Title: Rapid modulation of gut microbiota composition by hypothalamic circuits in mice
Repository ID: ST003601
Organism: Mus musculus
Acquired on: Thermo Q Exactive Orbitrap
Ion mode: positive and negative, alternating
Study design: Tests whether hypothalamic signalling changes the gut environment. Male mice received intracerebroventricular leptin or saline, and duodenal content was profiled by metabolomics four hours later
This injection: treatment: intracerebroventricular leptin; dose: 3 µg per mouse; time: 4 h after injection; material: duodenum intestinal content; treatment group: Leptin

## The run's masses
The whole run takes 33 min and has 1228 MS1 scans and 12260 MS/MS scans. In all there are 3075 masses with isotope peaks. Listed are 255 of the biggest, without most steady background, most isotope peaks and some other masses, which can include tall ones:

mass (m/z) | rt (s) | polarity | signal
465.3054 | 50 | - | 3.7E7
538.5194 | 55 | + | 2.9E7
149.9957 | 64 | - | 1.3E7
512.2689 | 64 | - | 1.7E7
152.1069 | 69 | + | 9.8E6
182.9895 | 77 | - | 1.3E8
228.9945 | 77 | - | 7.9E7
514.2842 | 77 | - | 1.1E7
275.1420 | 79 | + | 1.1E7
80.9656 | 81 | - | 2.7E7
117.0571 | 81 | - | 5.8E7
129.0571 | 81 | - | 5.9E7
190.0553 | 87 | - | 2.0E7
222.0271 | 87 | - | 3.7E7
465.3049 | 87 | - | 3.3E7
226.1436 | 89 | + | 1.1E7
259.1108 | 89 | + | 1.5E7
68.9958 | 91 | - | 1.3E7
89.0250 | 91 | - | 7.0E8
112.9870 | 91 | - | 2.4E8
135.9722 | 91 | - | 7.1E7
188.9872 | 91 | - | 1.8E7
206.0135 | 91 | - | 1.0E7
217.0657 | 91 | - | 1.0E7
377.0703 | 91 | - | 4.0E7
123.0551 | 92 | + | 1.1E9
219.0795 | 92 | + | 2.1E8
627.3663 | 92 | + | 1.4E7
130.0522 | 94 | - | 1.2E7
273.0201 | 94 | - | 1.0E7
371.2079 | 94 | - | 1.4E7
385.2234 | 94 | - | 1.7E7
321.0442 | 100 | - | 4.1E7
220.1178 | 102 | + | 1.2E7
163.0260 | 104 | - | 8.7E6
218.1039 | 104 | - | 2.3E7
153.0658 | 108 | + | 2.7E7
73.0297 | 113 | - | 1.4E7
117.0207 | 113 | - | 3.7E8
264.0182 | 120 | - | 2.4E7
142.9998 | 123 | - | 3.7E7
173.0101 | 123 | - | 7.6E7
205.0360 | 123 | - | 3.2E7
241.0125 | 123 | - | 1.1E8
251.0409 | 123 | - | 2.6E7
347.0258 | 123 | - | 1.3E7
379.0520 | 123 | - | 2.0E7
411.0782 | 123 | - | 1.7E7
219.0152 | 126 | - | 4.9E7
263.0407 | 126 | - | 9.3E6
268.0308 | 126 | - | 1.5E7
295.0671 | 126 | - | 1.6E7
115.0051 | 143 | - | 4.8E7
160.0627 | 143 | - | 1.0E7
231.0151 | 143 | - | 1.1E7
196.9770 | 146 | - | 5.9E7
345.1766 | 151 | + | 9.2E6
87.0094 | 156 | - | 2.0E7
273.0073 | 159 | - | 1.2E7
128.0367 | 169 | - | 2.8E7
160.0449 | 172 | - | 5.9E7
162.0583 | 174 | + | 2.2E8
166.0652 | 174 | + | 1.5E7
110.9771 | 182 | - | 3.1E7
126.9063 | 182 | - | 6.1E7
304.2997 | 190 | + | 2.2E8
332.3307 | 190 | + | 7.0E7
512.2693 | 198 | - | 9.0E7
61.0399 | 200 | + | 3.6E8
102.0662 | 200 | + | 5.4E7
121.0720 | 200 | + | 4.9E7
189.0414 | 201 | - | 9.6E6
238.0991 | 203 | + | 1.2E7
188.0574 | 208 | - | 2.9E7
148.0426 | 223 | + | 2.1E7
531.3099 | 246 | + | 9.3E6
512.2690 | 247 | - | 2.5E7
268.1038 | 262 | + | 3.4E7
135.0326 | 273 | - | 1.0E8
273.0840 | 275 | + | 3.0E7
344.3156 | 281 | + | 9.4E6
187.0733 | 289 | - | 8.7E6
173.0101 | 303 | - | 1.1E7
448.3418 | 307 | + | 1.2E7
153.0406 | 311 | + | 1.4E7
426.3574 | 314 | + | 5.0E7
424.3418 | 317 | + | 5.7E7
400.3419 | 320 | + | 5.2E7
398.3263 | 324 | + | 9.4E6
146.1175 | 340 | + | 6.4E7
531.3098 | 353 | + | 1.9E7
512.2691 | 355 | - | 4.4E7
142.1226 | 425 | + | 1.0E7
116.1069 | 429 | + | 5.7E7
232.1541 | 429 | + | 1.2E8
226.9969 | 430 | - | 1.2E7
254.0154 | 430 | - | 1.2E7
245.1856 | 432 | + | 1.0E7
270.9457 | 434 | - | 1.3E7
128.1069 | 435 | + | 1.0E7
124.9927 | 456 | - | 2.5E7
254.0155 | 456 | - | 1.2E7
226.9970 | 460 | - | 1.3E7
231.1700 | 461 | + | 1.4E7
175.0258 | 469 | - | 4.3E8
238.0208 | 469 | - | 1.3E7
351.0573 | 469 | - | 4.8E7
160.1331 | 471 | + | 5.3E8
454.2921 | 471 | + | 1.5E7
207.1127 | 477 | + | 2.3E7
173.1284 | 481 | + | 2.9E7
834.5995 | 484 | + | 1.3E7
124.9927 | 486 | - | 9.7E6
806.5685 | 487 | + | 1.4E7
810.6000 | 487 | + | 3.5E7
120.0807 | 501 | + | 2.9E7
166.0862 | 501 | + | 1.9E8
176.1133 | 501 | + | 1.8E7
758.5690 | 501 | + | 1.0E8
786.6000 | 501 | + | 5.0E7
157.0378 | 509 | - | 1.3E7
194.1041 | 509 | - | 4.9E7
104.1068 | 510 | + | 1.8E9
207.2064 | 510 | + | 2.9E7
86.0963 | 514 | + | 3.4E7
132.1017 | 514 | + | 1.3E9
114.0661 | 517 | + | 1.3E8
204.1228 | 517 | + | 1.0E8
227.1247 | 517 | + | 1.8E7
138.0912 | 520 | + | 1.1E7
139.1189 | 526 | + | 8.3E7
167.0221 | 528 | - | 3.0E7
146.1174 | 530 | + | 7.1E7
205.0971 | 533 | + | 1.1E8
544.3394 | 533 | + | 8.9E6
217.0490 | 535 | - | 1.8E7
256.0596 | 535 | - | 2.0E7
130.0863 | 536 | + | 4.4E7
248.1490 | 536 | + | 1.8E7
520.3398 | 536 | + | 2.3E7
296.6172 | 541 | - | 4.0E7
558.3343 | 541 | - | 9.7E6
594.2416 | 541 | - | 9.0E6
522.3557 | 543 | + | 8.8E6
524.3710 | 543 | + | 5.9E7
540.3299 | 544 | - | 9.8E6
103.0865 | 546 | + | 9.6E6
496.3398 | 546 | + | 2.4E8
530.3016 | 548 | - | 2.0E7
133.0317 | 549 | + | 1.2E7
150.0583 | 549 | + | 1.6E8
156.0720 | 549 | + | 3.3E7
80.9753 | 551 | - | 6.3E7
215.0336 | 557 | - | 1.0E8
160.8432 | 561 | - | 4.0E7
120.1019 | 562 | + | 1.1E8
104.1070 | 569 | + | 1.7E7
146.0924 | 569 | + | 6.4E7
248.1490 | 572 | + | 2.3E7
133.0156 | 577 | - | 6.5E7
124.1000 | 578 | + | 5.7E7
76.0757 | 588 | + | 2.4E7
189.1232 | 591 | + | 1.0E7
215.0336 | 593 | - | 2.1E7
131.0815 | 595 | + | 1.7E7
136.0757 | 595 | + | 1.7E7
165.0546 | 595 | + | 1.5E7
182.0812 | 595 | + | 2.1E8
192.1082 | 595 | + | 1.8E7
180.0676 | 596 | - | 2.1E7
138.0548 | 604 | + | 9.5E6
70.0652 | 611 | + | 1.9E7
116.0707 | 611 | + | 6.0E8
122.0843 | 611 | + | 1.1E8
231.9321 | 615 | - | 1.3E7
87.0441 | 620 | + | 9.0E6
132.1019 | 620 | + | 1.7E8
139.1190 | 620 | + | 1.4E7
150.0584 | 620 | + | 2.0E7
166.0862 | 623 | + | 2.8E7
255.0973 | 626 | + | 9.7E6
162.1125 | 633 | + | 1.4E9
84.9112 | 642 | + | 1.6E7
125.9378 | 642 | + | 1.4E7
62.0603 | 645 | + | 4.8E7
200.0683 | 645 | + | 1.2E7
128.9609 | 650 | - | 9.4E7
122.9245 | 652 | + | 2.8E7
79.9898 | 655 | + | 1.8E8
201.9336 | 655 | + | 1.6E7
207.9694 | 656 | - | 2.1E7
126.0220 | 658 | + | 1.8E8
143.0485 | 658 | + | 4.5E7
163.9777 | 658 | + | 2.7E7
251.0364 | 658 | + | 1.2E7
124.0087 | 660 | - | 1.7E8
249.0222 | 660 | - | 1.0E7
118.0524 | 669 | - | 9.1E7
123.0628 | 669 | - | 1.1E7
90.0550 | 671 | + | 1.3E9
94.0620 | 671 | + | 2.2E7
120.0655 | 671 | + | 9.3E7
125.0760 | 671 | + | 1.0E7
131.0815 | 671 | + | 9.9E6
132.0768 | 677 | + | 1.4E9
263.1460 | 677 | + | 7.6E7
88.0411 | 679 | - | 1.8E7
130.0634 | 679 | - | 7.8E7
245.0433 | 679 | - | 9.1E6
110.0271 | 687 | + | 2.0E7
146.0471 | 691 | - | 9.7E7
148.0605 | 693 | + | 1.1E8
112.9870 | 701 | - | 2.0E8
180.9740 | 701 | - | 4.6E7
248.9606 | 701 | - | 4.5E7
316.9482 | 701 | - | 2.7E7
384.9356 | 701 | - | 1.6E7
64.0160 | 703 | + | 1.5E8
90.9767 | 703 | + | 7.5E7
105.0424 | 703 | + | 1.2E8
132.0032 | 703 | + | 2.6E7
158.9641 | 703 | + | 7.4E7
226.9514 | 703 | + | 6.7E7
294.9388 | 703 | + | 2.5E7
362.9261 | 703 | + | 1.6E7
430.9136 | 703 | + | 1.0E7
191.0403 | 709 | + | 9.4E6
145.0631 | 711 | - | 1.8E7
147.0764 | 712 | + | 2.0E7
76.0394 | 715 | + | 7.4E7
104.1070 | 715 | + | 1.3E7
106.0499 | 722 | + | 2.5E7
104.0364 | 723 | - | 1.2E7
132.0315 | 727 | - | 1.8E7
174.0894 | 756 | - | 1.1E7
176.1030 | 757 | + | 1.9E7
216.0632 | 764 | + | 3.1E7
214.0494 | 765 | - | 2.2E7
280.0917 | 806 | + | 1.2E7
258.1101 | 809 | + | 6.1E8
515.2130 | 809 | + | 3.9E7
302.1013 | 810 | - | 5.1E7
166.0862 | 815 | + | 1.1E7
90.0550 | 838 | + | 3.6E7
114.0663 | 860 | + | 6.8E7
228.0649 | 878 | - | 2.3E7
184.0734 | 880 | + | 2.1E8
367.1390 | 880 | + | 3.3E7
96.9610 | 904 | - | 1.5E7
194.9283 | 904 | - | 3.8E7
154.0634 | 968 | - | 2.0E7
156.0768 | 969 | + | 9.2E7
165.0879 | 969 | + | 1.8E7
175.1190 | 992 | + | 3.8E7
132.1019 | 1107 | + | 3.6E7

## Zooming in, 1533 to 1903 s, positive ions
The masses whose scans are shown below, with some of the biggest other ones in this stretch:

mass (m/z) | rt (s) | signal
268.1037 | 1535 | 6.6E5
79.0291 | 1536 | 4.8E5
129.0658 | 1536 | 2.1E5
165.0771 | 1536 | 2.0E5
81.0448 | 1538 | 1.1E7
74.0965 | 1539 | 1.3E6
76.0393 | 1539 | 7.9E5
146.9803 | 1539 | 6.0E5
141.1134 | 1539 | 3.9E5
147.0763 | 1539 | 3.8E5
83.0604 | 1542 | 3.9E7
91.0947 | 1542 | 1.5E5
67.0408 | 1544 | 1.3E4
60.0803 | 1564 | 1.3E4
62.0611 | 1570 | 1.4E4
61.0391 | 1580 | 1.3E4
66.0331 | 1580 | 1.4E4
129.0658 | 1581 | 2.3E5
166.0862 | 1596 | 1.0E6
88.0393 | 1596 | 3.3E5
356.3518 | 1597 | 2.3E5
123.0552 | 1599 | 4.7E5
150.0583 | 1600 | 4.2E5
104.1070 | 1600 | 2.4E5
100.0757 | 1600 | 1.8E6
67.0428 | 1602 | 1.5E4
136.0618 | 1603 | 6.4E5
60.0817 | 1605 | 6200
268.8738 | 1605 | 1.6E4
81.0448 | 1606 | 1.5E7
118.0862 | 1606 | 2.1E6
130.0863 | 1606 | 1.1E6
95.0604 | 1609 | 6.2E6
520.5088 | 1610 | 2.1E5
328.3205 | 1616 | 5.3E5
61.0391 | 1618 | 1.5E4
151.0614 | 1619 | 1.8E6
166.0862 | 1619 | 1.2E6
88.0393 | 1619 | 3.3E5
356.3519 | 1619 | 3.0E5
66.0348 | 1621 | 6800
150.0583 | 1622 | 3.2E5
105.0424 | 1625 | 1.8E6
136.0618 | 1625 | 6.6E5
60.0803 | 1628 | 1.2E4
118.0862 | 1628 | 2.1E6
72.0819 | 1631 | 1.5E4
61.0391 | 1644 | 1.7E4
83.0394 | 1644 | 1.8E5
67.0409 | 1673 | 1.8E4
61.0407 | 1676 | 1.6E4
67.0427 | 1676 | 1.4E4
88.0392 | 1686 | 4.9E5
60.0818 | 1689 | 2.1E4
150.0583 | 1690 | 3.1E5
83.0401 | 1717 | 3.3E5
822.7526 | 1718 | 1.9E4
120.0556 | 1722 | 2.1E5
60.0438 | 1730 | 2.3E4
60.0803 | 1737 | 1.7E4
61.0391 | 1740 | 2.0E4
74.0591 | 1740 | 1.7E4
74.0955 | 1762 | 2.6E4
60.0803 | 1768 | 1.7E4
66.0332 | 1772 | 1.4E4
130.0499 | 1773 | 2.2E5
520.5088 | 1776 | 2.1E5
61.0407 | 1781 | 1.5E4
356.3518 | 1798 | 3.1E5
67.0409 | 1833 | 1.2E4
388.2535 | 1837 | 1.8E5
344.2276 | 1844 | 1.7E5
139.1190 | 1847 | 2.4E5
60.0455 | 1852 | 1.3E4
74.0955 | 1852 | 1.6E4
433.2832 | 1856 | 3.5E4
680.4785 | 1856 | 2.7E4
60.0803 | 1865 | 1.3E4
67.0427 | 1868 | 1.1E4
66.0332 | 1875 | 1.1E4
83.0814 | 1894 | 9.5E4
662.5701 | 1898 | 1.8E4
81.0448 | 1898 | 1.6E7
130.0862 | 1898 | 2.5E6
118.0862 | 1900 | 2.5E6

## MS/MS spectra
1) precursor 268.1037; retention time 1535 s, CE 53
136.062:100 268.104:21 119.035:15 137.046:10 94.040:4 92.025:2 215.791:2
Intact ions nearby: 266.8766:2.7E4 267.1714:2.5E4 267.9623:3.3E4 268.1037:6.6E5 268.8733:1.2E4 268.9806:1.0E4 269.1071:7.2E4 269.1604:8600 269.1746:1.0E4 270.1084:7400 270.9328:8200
Likely Adenosine, Nc1ncnc2c1ncn2C1OC(CO)C(O)C1O (C10H13N5O4, [M+H]+). Confidence 0.84. Class: Purine nucleosides.
Peak formulas, by exact mass: m/z 119.035 C5H3N4+; m/z 136.062 C5H6N5+ protonated adenine; m/z 137.046 C5H5N4O+; m/z 268.104 C10H14N5O4+ precursor
Chance of each structure for C10H13N5O4 [M+H]+: Adenosine, Nc1ncnc2c1ncn2C1OC(CO)C(O)C1O 0.84; not listed 0.16

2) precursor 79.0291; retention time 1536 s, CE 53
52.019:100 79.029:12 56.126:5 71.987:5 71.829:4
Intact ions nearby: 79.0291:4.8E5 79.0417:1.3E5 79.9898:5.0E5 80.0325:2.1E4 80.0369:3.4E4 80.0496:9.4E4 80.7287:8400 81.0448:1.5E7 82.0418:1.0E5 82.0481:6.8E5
Likely formula C4H2N2 ([M+H]+, ion C4H3N2+). This scan alone may not settle the call. Confidence 0.78.
Peak formulas, by exact mass: m/z 52.019 C3H2N+ (HCN lost); m/z 79.029 C4H3N2+ precursor

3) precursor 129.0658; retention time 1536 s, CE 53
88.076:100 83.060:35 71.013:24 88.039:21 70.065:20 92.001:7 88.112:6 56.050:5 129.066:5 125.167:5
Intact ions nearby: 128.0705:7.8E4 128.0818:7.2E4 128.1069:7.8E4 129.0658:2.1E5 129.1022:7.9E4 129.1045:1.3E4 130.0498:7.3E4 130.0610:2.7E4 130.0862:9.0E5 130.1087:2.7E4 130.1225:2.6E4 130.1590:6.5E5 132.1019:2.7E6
Likely formula C5H8N2O2 ([M+H]+, ion C5H9N2O2+). Confidence 0.72. Class: Carboxylic acids and derivatives.
Peak formulas, by exact mass: m/z 56.050 C3H6N+ (C2H3NO2 lost); m/z 70.065 C4H8N+ (CHNO2 lost); m/z 71.013 C3H3O2+ (C2H6N2 lost); m/z 83.060 C4H7N2+ (CH2O2 lost); m/z 88.039 C3H6NO2+ (C2H3N lost); m/z 129.066 C5H9N2O2+ precursor
Chance of each structure for C5H8N2O2 [M+H]+: 2-methyl-4,5-dihydro-1H-imidazole-5-carboxylic acid, CC1=NCC(C(=O)O)N1 0.10; 1,2,5,6-tetrahydropyrimidine-6-carboxylic acid, O=C(O)C1CC=NCN1 0.05; not listed 0.85

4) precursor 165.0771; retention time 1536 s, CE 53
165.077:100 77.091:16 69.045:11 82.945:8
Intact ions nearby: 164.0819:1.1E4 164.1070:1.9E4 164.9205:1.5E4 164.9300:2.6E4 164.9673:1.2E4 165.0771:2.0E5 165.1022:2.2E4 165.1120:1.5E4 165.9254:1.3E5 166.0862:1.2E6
Composition C7H9N4O+; not identified further. This scan alone may not settle the call.

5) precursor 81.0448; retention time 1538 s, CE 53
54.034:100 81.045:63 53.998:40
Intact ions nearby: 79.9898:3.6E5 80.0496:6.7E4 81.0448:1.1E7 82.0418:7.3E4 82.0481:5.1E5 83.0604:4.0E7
Likely formula C4H4N2 ([M+H]+, ion C4H5N2+). Confidence 0.88.
Peak formulas, by exact mass: m/z 54.034 C3H4N+ (HCN lost); m/z 81.045 C4H5N2+ precursor
Chance of each structure for C4H4N2 [M+H]+: Pyrimidine, c1cncnc1 0.29; Pyridazine, c1ccnnc1 0.07; Pyrazine, c1cnccn1 0.07; not listed 0.57

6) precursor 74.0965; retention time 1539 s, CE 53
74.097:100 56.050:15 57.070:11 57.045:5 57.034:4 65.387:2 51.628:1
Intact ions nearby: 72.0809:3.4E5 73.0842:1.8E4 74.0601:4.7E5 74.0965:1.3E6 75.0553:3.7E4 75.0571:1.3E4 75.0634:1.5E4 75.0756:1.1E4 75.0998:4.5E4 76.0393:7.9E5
Composition C4H12N+; not identified further.

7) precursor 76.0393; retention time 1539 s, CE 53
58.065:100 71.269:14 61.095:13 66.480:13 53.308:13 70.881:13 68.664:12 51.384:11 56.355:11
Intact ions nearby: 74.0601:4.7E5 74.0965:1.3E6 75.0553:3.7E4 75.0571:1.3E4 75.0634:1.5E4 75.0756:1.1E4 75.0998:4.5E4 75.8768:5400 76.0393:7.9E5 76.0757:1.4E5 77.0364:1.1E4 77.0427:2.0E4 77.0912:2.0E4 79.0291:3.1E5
Ion formula probably C2H6NO2+. This scan alone may not settle the call. Much of the strong signal is not assigned to this ion.

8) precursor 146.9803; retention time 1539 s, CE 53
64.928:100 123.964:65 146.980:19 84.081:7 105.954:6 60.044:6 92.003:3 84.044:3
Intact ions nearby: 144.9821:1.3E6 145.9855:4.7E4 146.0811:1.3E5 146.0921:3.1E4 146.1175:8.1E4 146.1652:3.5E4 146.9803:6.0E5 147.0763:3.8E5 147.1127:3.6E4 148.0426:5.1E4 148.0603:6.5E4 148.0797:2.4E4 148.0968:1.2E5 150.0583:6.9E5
Likely inorganic or metal-containing ion. Confidence 0.80.

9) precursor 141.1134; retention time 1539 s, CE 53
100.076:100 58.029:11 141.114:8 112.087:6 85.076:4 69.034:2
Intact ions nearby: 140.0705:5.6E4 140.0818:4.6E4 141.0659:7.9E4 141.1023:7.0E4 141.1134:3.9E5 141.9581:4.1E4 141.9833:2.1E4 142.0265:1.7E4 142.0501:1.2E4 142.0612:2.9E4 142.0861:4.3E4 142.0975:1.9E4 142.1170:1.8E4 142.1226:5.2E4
Composition C6H13N4+; not identified further.

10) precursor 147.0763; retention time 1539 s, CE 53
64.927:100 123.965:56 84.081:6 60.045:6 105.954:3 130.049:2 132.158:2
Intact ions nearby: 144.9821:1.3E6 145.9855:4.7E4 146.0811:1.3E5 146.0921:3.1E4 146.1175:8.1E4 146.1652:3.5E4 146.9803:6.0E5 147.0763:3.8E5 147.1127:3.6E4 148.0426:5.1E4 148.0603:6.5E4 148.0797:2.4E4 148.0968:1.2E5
Composition C5H11N2O3+; not identified further. Much of the strong signal is not assigned to this ion. The spectrum may be mixed.

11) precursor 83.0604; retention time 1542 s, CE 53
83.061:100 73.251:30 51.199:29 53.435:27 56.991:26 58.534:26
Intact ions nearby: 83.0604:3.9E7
Composition C4H7N2+; not identified further. This scan alone may not settle the call. Much of the strong signal is not assigned to this ion.

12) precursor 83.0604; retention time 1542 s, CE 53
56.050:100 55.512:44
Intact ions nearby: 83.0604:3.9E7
Likely formula C4H6N2 ([M+H]+, ion C4H7N2+). This scan alone may not settle the call. Confidence 0.89.
Peak formulas, by exact mass: m/z 56.050 C3H6N+ (HCN lost)
Chance of each structure for C4H6N2 [M+H]+: Fomepizole, Cc1cn[nH]c1 0.34; 4-methylimidazole, Cc1cnc[nH]1 0.06; 1-Methylimidazole, Cn1ccnc1 0.03; not listed 0.57

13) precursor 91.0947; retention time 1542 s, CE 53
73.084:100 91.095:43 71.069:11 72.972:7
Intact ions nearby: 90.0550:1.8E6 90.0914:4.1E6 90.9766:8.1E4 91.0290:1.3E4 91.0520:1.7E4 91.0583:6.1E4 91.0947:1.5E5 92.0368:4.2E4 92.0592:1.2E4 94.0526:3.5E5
Ion formula probably C4H12NO+. What was isolated is the M+1 isotope of that ion. The spectrum may be mixed.

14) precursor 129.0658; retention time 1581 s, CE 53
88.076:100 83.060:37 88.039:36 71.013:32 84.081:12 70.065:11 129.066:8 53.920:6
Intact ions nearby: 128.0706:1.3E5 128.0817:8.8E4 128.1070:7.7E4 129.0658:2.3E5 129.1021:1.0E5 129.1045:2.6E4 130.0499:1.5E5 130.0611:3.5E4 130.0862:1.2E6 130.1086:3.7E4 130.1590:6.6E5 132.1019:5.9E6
Composition C5H9N2O2+; not identified further. Confidence 1.00. Class: Carboxylic acids and derivatives.
Peak formulas, by exact mass: m/z 70.065 C4H8N+ (CHNO2 lost); m/z 71.013 C3H3O2+ (C2H6N2 lost); m/z 83.060 C4H7N2+ (CH2O2 lost); m/z 88.039 C3H6NO2+ (C2H3N lost); m/z 129.066 C5H9N2O2+ precursor

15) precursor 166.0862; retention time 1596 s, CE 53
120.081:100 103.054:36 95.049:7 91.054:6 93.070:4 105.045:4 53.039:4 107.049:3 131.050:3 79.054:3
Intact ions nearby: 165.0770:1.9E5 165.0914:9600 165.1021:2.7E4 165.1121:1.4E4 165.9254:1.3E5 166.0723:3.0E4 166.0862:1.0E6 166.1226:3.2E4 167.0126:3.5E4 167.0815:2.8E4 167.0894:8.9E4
Phenylalanine, C9H11NO2, [M+H]+, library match (level 2). SMILES NC(Cc1ccccc1)C(=O)O. (Organic acids and derivatives / Carboxylic acids and derivatives).
Peak formulas, by exact mass: m/z 53.039 C4H5+; m/z 79.054 C6H7+ from *c1ccccc1; m/z 91.054 C7H7+ benzyl/tropylium; m/z 93.070 C7H9+ from *Cc1ccccc1; m/z 95.049 C6H7O+ (C3H5NO lost); m/z 103.054 C8H7+ (CH5NO2 lost); m/z 107.049 C7H7O+ (C2H5NO lost); m/z 120.081 C8H10N+ phenylalanine immonium

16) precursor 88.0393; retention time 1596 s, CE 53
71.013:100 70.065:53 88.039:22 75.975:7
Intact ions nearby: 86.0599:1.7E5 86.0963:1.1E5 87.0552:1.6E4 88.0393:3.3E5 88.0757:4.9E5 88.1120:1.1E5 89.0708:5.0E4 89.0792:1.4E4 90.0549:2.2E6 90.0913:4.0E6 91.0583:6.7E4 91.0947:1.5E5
Composition C3H6NO2+; not identified further. Confidence 1.00.
Peak formulas, by exact mass: m/z 71.013 C3H3O2+ (NH3 lost); m/z 88.039 C3H6NO2+ precursor

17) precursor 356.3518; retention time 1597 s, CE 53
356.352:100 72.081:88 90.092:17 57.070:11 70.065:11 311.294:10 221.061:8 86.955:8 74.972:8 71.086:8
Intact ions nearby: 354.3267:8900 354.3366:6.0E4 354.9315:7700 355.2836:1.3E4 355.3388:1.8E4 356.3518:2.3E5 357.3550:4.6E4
Likely formula C22H45NO2 ([M+H]+, ion C22H46NO2+). Confidence 0.95. Class: Fatty Acyls.
Peak formulas, by exact mass: m/z 57.070 C4H9+; m/z 70.065 C4H8N+; m/z 71.086 C5H11+; m/z 72.081 C4H10N+; m/z 90.092 C4H12NO+; m/z 356.352 C22H46NO2+ precursor
Chance of each structure for C22H45NO2 [M+H]+: 2-(dimethylamino)ethyl octadecanoate, CCCCCCCCCCCCCCCCCC(=O)OCCN(C)C 0.28; 1-(dimethylamino)ethyl octadecanoate, CCCCCCCCCCCCCCCCCC(=O)OC(C)N(C)C 0.04; not listed 0.68

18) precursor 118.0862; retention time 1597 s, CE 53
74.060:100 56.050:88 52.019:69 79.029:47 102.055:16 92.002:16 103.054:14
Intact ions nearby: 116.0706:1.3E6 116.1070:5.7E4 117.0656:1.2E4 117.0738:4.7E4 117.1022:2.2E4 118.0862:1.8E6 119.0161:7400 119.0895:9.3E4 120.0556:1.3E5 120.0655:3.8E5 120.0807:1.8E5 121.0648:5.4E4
Composition C5H12NO2+; not identified further. Confidence 0.99.
Peak formulas, by exact mass: m/z 52.019 C3H2N+; m/z 56.050 C3H6N+ (C2H6O2 lost); m/z 74.060 C3H8NO+ (C2H4O lost); m/z 102.055 C4H8NO2+ (CH4 lost)

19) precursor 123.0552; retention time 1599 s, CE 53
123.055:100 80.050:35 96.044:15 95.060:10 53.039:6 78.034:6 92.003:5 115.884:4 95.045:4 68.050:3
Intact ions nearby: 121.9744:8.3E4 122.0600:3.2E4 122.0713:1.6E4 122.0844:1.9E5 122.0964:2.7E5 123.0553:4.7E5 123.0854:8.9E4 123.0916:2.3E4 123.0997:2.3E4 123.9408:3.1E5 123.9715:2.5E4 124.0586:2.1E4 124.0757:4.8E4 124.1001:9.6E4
Formula C6H6N2O, ion [M+H]+. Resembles Nicotinamide (NC(=O)c1cccnc1) but not peak for peak; possibly an isomer. Belongs to Pyridines and derivatives.
Peak formulas, by exact mass: m/z 53.039 C4H5+ (C2H2N2O lost); m/z 68.050 C4H6N+ (C2HNO lost); m/z 78.034 C5H4N+ (CH3NO lost); m/z 80.050 C5H6N+ (HNCO lost); m/z 96.044 C5H6NO+ (HCN lost); m/z 123.055 C6H7N2O+ precursor

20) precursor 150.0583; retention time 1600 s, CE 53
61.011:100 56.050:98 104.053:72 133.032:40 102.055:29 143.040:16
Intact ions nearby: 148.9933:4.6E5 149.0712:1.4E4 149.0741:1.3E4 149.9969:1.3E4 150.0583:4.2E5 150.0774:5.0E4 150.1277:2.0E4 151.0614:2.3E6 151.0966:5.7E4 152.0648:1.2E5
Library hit: Methionine; C5H11NO2S; [M+H]+; CSCCC(N)C(=O)O. Compound class: Organic acids and derivatives > Carboxylic acids and derivatives.
Peak formulas, by exact mass: m/z 56.050 C3H6N+ (C2H6O2S lost); m/z 61.011 C2H5S+ (C3H7NO2 lost); m/z 102.055 C4H8NO2+ (CH4S lost); m/z 104.053 C4H10NS+ (CH2O2 lost); m/z 133.032 C5H9O2S+ (NH3 lost)

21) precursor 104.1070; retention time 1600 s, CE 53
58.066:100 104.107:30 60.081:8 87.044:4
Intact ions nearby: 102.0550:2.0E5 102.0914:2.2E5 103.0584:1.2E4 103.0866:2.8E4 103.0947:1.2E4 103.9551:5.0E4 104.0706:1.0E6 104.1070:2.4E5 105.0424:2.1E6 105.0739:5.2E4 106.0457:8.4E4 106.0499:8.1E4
Composition C5H14NO+; not identified further. Confidence 1.00. Class: Organonitrogen compounds.
Peak formulas, by exact mass: m/z 58.066 C3H8N+ (C2H6O lost); m/z 60.081 C3H10N+ (C2H4O lost); m/z 104.107 C5H14NO+ precursor

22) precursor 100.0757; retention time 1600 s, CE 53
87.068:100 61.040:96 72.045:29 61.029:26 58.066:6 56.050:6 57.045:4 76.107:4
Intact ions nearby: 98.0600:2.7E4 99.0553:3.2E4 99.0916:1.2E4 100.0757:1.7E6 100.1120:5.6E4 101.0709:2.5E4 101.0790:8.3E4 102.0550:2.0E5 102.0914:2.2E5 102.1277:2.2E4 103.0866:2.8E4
Composition C5H10NO+; not identified further. Confidence 0.90.
Peak formulas, by exact mass: m/z 56.050 C3H6N+ (C2H4O lost); m/z 58.066 C3H8N+ (C2H2O lost); m/z 72.045 C3H6NO+ (C2H4 lost)

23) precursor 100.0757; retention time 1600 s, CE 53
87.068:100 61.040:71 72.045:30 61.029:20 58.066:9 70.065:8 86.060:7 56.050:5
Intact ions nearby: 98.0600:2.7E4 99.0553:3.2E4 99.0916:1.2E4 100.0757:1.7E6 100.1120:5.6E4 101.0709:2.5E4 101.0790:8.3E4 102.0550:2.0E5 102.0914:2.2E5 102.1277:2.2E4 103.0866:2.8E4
Composition C5H10NO+; not identified further. Confidence 0.90.
Peak formulas, by exact mass: m/z 56.050 C3H6N+ (C2H4O lost); m/z 58.066 C3H8N+ (C2H2O lost); m/z 70.065 C4H8N+ (CH2O lost); m/z 72.045 C3H6NO+ (C2H4 lost); m/z 86.060 C4H8NO+ (CH2 lost)

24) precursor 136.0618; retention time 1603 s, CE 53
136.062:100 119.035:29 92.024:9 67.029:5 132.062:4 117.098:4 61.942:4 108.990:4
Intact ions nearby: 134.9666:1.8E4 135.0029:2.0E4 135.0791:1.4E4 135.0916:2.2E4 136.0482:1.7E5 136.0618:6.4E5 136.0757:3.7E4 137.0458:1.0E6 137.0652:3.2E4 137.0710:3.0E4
Composition C5H6N5+; not identified further. Confidence 1.00.
Peak formulas, by exact mass: m/z 67.029 C3H3N2+ (C2H3N3 lost); m/z 92.024 C4H2N3+ (CH4N2 lost); m/z 119.035 C5H3N4+ (NH3 lost); m/z 136.062 C5H6N5+ precursor

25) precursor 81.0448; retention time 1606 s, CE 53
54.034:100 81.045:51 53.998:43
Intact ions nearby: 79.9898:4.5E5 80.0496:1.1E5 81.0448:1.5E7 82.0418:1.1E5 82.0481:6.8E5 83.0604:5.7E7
Likely formula C4H4N2 ([M+H]+, ion C4H5N2+). Confidence 0.90.
Peak formulas, by exact mass: m/z 54.034 C3H4N+ (HCN lost); m/z 81.045 C4H5N2+ precursor

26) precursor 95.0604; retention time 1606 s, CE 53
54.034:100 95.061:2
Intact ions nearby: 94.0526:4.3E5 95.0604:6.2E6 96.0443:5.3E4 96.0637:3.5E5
Composition C5H7N2+; not identified further. Confidence 1.00.
Peak formulas, by exact mass: m/z 54.034 C3H4N+ (C2H3N lost); m/z 95.061 C5H7N2+ precursor

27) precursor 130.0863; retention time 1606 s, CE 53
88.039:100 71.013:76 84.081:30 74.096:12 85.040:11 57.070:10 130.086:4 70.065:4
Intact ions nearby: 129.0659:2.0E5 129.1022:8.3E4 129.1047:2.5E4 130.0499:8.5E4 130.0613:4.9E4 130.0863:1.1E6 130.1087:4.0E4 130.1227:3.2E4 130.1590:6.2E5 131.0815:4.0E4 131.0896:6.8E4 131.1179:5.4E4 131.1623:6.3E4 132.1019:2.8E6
Likely formula C6H11NO2 ([M+H]+, ion C6H12NO2+). Confidence 0.95.
Peak formulas, by exact mass: m/z 57.070 C4H9+ (C2H3NO2 lost); m/z 71.013 C3H3O2+ (C3H9N lost); m/z 74.096 C4H12N+ (C2O2 lost); m/z 84.081 C5H10N+ (CH2O2 lost); m/z 88.039 C3H6NO2+ (C3H6 lost); m/z 130.086 C6H12NO2+ precursor
Chance of each structure for C6H11NO2 [M+H]+: CC(C)NC(=O)C=CO (in silico) 0.09; 3-propoxyprop-2-enamide, CCCOC=CC(N)=O 0.03; 3-hydroxy-N-propylprop-2-enamide, CCCNC(=O)C=CO 0.03; not listed 0.85

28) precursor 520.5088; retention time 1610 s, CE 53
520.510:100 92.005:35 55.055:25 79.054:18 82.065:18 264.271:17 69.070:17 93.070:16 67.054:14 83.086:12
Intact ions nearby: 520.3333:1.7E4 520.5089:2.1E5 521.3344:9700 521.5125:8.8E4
Composition C34H66NO2+; not identified further. Confidence 0.98. Class: Sphingolipids.
Peak formulas, by exact mass: m/z 55.055 C4H7+; m/z 67.054 C5H7+; m/z 69.070 C5H9+; m/z 79.054 C6H7+; m/z 82.065 C5H8N+; m/z 83.086 C6H11+; m/z 93.070 C7H9+; m/z 520.510 C34H66NO2+ precursor

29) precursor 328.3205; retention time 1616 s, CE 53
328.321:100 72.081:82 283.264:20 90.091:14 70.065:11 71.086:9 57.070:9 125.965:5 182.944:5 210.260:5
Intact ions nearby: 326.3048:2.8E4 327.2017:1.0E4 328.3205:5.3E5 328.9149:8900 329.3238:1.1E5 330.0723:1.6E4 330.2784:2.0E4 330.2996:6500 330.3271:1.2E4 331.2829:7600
Likely formula C20H41NO2 ([M+H]+, ion C20H42NO2+). Confidence 0.96. Class: Fatty Acyls.
Peak formulas, by exact mass: m/z 57.070 C4H9+; m/z 70.065 C4H8N+; m/z 71.086 C5H11+; m/z 72.081 C4H10N+; m/z 90.091 C4H12NO+; m/z 283.264 C18H35O2+ (C2H7N lost); m/z 328.321 C20H42NO2+ precursor
Chance of each structure for C20H41NO2 [M+H]+: 2-(dimethylamino)ethyl hexadecanoate, CCCCCCCCCCCCCCCC(=O)OCCN(C)C 0.16; 1-(dimethylamino)ethyl hexadecanoate, CCCCCCCCCCCCCCCC(=O)OC(C)N(C)C 0.09; not listed 0.75

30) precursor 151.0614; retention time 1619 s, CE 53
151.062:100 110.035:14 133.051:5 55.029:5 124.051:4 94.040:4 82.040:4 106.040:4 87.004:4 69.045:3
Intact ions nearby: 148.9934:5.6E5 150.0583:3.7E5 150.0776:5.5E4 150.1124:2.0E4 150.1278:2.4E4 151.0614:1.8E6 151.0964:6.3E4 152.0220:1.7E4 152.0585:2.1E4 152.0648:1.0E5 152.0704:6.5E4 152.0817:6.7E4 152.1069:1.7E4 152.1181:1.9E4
Composition C6H7N4O+; not identified further. Confidence 1.00. Class: Imidazopyrimidines.
Peak formulas, by exact mass: m/z 55.029 C2H3N2+ (C4H4N2O lost); m/z 69.045 C3H5N2+ (C3H2N2O lost); m/z 82.040 C3H4N3+ (C3H3NO lost); m/z 94.040 C4H4N3+ (C2H3NO lost); m/z 106.040 C5H4N3+ (CH3NO lost); m/z 110.035 C4H4N3O+ (C2H3N lost); m/z 124.051 C5H6N3O+ (HCN lost); m/z 133.051 C6H5N4+ (H2O lost); m/z 151.062 C6H7N4O+ precursor

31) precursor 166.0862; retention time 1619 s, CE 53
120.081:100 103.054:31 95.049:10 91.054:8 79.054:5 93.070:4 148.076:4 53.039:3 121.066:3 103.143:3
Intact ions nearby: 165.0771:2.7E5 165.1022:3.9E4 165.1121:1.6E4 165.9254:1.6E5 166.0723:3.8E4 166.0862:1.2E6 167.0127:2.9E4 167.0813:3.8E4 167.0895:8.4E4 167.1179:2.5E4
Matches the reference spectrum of Phenylalanine. Formula C9H11NO2, ion [M+H]+, structure NC(Cc1ccccc1)C(=O)O. (Organic acids and derivatives / Carboxylic acids and derivatives).
Peak formulas, by exact mass: m/z 53.039 C4H5+; m/z 79.054 C6H7+ from *c1ccccc1; m/z 91.054 C7H7+ benzyl/tropylium; m/z 93.070 C7H9+ from *Cc1ccccc1; m/z 95.049 C6H7O+ (C3H5NO lost); m/z 103.054 C8H7+ (CH5NO2 lost); m/z 120.081 C8H10N+ phenylalanine immonium

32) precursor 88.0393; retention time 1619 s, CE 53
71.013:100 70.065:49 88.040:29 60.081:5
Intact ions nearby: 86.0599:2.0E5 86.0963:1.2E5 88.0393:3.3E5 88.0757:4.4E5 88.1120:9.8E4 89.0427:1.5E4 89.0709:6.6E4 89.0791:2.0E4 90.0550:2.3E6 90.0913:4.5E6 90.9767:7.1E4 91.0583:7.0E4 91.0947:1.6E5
Composition C3H6NO2+; not identified further. Confidence 0.99.
Peak formulas, by exact mass: m/z 71.013 C3H3O2+ (NH3 lost); m/z 88.040 C3H6NO2+ precursor

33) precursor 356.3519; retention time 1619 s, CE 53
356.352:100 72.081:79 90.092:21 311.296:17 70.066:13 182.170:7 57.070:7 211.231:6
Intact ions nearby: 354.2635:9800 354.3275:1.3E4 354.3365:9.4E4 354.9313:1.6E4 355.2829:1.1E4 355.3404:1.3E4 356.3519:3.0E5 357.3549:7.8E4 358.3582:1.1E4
Likely formula C22H45NO2 ([M+H]+, ion C22H46NO2+). Confidence 0.99. Class: Fatty Acyls.
Peak formulas, by exact mass: m/z 57.070 C4H9+; m/z 70.066 C4H8N+; m/z 72.081 C4H10N+; m/z 90.092 C4H12NO+; m/z 311.296 C20H39O2+ (C2H7N lost); m/z 356.352 C22H46NO2+ precursor
Chance of each structure for C22H45NO2 [M+H]+: 2-(dimethylamino)ethyl octadecanoate, CCCCCCCCCCCCCCCCCC(=O)OCCN(C)C 0.28; 1-(dimethylamino)ethyl octadecanoate, CCCCCCCCCCCCCCCCCC(=O)OC(C)N(C)C 0.04; not listed 0.68

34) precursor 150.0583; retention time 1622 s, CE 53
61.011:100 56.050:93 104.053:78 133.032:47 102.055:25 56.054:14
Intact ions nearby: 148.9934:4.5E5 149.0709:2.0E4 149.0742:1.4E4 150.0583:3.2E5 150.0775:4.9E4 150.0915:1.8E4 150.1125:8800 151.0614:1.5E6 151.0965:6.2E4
[M+H]+, C5H11NO2S, CSCCC(N)C(=O)O, Methionine [level 2]. Belongs to Organic acids and derivatives / Carboxylic acids and derivatives.
Peak formulas, by exact mass: m/z 56.050 C3H6N+ (C2H6O2S lost); m/z 61.011 C2H5S+ (C3H7NO2 lost); m/z 102.055 C4H8NO2+ (CH4S lost); m/z 104.053 C4H10NS+ (CH2O2 lost); m/z 133.032 C5H9O2S+ (NH3 lost)

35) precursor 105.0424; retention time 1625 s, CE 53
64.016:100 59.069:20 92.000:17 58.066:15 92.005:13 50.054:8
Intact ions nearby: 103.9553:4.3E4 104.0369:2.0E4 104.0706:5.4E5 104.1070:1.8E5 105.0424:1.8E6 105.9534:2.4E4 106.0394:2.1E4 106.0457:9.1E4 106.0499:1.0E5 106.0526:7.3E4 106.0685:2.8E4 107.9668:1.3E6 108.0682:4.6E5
Composition C4H6N2Na+; not identified further. Another ion of the same compound would help confirm this. Confidence 0.96.
Peak formulas, by exact mass: m/z 64.016 C2H3NNa+ (C2H3N lost)

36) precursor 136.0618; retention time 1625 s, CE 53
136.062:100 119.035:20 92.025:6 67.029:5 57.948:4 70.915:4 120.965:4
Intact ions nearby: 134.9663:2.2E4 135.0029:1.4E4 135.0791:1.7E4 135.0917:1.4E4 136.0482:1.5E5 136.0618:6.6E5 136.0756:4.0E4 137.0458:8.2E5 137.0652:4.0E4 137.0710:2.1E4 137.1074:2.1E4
Composition C5H6N5+; not identified further. Confidence 1.00.
Peak formulas, by exact mass: m/z 67.029 C3H3N2+ (C2H3N3 lost); m/z 92.025 C4H2N3+ (CH4N2 lost); m/z 119.035 C5H3N4+ (NH3 lost); m/z 136.062 C5H6N5+ precursor

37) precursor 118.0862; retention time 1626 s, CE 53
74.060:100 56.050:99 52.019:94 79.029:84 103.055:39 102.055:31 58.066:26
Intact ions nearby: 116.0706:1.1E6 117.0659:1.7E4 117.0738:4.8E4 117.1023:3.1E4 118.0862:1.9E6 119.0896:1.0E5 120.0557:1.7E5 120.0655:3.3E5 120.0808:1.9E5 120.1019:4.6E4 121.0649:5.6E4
Composition C5H12NO2+; not identified further. Confidence 0.99.
Peak formulas, by exact mass: m/z 52.019 C3H2N+; m/z 56.050 C3H6N+ (C2H6O2 lost); m/z 58.066 C3H8N+ (C2H4O2 lost); m/z 74.060 C3H8NO+ (C2H4O lost); m/z 102.055 C4H8NO2+ (CH4 lost)

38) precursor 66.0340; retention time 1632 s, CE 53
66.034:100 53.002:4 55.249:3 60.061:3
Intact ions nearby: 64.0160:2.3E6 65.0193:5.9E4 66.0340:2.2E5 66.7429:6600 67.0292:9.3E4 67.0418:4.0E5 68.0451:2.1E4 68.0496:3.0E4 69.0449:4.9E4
Ion formula probably C4H4N+. Another ion of the same compound would help confirm this.

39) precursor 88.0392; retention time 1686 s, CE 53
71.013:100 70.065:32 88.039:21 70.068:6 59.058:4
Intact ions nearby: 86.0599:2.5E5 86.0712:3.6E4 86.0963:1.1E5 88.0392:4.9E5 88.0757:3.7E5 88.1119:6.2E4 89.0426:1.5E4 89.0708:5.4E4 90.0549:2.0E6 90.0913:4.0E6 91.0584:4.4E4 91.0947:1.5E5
Composition C3H6NO2+; not identified further. This scan alone may not settle the call. Confidence 0.98.
Peak formulas, by exact mass: m/z 71.013 C3H3O2+ (NH3 lost); m/z 88.039 C3H6NO2+ precursor

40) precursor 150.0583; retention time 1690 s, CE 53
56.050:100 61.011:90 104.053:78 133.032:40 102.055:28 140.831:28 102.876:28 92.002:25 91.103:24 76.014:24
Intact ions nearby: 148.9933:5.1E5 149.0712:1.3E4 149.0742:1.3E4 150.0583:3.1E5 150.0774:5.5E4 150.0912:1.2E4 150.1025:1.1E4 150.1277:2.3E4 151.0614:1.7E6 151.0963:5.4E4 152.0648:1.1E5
Mass differences fit NH3 to 133.032, CH2O2 to 104.053, CH4S to 102.055. Low-mass fragments fit 102.055 C4H8NO2+, 56.050 C3H6N+. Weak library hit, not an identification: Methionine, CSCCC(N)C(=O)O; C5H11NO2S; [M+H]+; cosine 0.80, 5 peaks.

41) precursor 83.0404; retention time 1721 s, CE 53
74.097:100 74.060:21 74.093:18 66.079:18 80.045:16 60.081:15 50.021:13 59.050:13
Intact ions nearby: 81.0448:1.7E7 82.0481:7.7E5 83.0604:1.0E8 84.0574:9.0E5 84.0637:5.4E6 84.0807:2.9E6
Not annotated. The spectrum may be mixed.

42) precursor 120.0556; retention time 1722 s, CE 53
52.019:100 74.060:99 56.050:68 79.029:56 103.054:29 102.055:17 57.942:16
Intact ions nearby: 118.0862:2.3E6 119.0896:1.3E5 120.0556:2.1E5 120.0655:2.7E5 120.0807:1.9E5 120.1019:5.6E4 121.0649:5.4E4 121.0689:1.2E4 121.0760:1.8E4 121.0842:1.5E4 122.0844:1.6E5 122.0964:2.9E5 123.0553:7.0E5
Composition C6H6N3+; not identified further. The spectrum may be mixed.

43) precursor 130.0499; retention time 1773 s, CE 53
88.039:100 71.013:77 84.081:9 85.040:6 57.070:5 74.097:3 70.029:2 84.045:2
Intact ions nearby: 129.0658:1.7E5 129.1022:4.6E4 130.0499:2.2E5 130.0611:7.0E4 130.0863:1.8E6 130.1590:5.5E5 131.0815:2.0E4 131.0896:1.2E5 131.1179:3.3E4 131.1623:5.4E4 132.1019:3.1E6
Likely formula C5H7NO3 ([M+H]+, ion C5H8NO3+). Confidence 0.88. The spectrum may be mixed.
Peak formulas, by exact mass: m/z 71.013 C3H3O2+ (C2H5NO lost); m/z 88.039 C3H6NO2+ (C2H2O lost)

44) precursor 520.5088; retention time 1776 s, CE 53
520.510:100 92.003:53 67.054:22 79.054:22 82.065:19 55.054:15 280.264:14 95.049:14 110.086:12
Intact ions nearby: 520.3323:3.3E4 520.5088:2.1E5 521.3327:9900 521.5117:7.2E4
Ion formula probably C34H66NO2+. Confidence 0.67.
Peak formulas, by exact mass: m/z 55.054 C4H7+; m/z 67.054 C5H7+; m/z 79.054 C6H7+; m/z 82.065 C5H8N+; m/z 95.049 C6H7O+; m/z 280.264 C18H34NO+; m/z 520.510 C34H66NO2+ precursor

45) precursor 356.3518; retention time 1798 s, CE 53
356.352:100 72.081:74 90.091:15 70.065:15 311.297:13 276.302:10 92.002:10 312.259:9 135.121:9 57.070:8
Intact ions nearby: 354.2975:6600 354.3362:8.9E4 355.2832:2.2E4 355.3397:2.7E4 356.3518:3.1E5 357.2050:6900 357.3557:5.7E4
Likely formula C22H45NO2 ([M+H]+, ion C22H46NO2+). This scan alone may not settle the call. Confidence 0.84.
Peak formulas, by exact mass: m/z 57.070 C4H9+; m/z 70.065 C4H8N+; m/z 72.081 C4H10N+; m/z 90.091 C4H12NO+; m/z 356.352 C22H46NO2+ precursor
Chance of each structure for C22H45NO2 [M+H]+: 2-(dimethylamino)ethyl octadecanoate, CCCCCCCCCCCCCCCCCC(=O)OCCN(C)C 0.19; not listed 0.81

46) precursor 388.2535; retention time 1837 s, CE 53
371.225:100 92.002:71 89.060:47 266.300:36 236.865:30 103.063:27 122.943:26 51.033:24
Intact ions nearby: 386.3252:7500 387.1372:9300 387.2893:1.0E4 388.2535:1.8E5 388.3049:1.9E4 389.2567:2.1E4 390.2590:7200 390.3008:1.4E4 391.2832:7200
Ion formula probably C16H38NO9+. This scan alone may not settle the call. Much of the strong signal is not assigned to this ion.

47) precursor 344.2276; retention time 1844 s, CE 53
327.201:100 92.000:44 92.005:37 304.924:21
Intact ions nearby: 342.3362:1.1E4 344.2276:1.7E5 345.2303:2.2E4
Composition C14H34NO8+; not identified further. This scan alone may not settle the call. Much of the strong signal is not assigned to this ion.

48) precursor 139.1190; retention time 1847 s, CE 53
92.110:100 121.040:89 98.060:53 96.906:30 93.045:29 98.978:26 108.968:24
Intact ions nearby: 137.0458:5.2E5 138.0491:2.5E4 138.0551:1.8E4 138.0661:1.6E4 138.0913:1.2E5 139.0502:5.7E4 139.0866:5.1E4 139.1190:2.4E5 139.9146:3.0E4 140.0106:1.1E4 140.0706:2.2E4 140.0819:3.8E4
No confident match or formula.

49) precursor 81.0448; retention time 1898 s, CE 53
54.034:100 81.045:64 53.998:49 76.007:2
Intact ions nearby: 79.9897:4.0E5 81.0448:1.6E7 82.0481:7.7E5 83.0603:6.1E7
Composition C4H5N2+; not identified further. Confidence 0.99.
Peak formulas, by exact mass: m/z 54.034 C3H4N+ (HCN lost); m/z 81.045 C4H5N2+ precursor

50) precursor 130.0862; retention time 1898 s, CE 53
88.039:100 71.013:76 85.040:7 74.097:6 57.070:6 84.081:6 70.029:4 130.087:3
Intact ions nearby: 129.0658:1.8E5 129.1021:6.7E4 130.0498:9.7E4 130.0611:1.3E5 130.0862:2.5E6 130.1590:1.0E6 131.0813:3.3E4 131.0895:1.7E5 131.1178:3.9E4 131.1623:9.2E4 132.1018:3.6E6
Likely formula C6H11NO2 ([M+H]+, ion C6H12NO2+). Confidence 0.95.
Peak formulas, by exact mass: m/z 57.070 C4H9+ (C2H3NO2 lost); m/z 70.029 C3H4NO+ (C3H8O lost); m/z 71.013 C3H3O2+ (C3H9N lost); m/z 74.097 C4H12N+ (C2O2 lost); m/z 84.081 C5H10N+ (CH2O2 lost); m/z 88.039 C3H6NO2+ (C3H6 lost); m/z 130.087 C6H12NO2+ precursor
Chance of each structure for C6H11NO2 [M+H]+: CC(C)NC(=O)C=CO (in silico) 0.09; 3-propoxyprop-2-enamide, CCCOC=CC(N)=O 0.03; 3-hydroxy-N-propylprop-2-enamide, CCCNC(=O)C=CO 0.03; not listed 0.85

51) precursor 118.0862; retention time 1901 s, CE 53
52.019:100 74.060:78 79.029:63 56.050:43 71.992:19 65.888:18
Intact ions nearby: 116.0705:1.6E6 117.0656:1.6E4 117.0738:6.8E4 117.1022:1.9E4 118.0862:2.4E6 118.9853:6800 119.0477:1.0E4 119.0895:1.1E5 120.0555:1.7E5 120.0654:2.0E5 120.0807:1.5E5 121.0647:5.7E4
Composition C5H12NO2+; not identified further. Confidence 0.99.
Peak formulas, by exact mass: m/z 52.019 C3H2N+; m/z 56.050 C3H6N+ (C2H6O2 lost); m/z 74.060 C3H8NO+ (C2H4O lost)

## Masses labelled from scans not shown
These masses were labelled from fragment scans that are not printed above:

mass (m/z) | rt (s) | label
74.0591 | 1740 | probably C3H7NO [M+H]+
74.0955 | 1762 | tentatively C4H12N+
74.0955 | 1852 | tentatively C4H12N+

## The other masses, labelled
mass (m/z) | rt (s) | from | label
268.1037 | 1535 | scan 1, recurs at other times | likely Adenosine, C10H13N5O4 [M+H]+ (perhaps background, or a peak's tail)
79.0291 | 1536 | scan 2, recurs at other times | probably C4H2N2 [M+H]+ (perhaps background, or a peak's tail)
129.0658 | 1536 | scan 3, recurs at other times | probably C5H8N2O2 [M+H]+ (perhaps background, or a peak's tail)
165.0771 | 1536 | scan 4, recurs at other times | probably C7H9N4O+ (perhaps background, or a peak's tail)
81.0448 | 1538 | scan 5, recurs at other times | probably C4H4N2 [M+H]+ (perhaps background, or a peak's tail)
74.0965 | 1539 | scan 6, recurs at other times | probably C4H12N+ (perhaps background, or a peak's tail)
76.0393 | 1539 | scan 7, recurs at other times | tentatively C2H6NO2+ (the spectrum may be mixed) (perhaps background, or a peak's tail)
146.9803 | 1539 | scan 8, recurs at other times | probably an inorganic or metal-containing ion (perhaps background, or a peak's tail)
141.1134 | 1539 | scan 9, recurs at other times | probably C6H13N4+ (perhaps background, or a peak's tail)
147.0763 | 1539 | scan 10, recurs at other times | probably C5H11N2O3+ (the spectrum may be mixed) (perhaps background, or a peak's tail)
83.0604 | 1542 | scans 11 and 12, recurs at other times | probably C4H6N2 [M+H]+ (perhaps background, or a peak's tail)
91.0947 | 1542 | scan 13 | perhaps an isotope peak of C4H12NO+
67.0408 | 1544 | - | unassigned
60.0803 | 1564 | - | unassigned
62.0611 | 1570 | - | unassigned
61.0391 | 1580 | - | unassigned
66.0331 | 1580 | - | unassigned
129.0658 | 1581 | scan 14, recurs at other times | C5H9N2O2+ (perhaps background, or a peak's tail)
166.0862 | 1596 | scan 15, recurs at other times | putatively Phenylalanine, C9H11NO2 [M+H]+ (perhaps background, or a peak's tail)
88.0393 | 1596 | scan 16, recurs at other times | C3H6NO2+ (perhaps background, or a peak's tail)
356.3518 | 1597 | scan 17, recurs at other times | probably C22H45NO2 [M+H]+ (perhaps background, or a peak's tail)
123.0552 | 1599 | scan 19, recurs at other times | tentatively Nicotinamide or an isomer, C6H6N2O [M+H]+ (perhaps background, or a peak's tail)
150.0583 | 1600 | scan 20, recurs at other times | putatively Methionine, C5H11NO2S [M+H]+ (perhaps background, or a peak's tail)
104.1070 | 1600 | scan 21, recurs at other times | C5H14NO+ (perhaps background, or a peak's tail)
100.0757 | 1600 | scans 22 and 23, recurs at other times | C5H10NO+ (perhaps background, or a peak's tail)
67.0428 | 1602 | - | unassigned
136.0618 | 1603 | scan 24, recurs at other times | C5H6N5+ (perhaps background, or a peak's tail)
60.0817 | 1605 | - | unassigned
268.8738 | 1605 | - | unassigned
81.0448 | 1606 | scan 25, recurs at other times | probably C4H4N2 [M+H]+ (perhaps background, or a peak's tail)
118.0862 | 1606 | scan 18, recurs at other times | C5H12NO2+ (perhaps background, or a peak's tail)
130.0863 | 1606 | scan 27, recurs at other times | probably C6H11NO2 [M+H]+ (perhaps background, or a peak's tail)
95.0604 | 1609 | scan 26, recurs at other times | C5H7N2+ (perhaps background, or a peak's tail)
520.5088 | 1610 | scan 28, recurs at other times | C34H66NO2+ (perhaps background, or a peak's tail)
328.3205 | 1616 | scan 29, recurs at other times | probably C20H41NO2 [M+H]+ (perhaps background, or a peak's tail)
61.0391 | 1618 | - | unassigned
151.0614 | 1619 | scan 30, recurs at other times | C6H7N4O+ (perhaps background, or a peak's tail)
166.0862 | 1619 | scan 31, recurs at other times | putatively Phenylalanine, C9H11NO2 [M+H]+ (perhaps background, or a peak's tail)
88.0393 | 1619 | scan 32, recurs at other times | C3H6NO2+ (perhaps background, or a peak's tail)
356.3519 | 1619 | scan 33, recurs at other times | probably C22H45NO2 [M+H]+ (perhaps background, or a peak's tail)
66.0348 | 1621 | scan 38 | tentatively C4H4N+
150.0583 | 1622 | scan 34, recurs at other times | putatively Methionine, C5H11NO2S [M+H]+ (perhaps background, or a peak's tail)
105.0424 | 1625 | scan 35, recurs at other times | probably C4H6N2Na+ (perhaps background, or a peak's tail)
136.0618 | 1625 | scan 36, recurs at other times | C5H6N5+ (perhaps background, or a peak's tail)
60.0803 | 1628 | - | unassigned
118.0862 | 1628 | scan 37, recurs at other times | C5H12NO2+ (perhaps background, or a peak's tail)
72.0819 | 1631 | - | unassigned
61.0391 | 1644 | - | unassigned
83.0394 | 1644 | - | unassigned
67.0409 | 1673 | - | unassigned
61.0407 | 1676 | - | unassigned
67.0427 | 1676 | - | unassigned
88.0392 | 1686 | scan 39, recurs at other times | probably C3H6NO2+ (perhaps background, or a peak's tail)
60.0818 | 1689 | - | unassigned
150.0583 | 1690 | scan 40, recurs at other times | unassigned (perhaps background, or a peak's tail)
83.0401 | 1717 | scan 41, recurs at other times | unassigned (perhaps background, or a peak's tail)
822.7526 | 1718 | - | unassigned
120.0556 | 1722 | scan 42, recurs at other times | probably C6H6N3+ (the spectrum may be mixed) (perhaps background, or a peak's tail)
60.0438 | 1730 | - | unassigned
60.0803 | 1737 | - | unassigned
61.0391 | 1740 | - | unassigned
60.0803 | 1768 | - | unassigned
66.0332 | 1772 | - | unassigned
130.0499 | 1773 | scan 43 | probably C5H7NO3 [M+H]+ (the spectrum may be mixed)
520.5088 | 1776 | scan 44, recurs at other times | tentatively C34H66NO2+ (perhaps background, or a peak's tail)
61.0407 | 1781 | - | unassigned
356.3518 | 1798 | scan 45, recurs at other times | probably C22H45NO2 [M+H]+ (perhaps background, or a peak's tail)
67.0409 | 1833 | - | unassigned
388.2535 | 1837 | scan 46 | tentatively C16H38NO9+ (the spectrum may be mixed)
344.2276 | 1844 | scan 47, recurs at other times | probably C14H34NO8+ (the spectrum may be mixed) (perhaps background, or a peak's tail)
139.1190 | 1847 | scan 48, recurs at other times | unassigned (perhaps background, or a peak's tail)
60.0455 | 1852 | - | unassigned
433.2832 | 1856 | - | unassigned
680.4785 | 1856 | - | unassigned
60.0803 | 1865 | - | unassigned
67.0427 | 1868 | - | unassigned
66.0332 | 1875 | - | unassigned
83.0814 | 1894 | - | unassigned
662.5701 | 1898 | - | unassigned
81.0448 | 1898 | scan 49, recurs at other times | C4H5N2+ (perhaps background, or a peak's tail)
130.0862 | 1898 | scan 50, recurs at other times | probably C6H11NO2 [M+H]+ (perhaps background, or a peak's tail)
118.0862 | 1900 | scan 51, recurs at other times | C5H12NO2+ (perhaps background, or a peak's tail)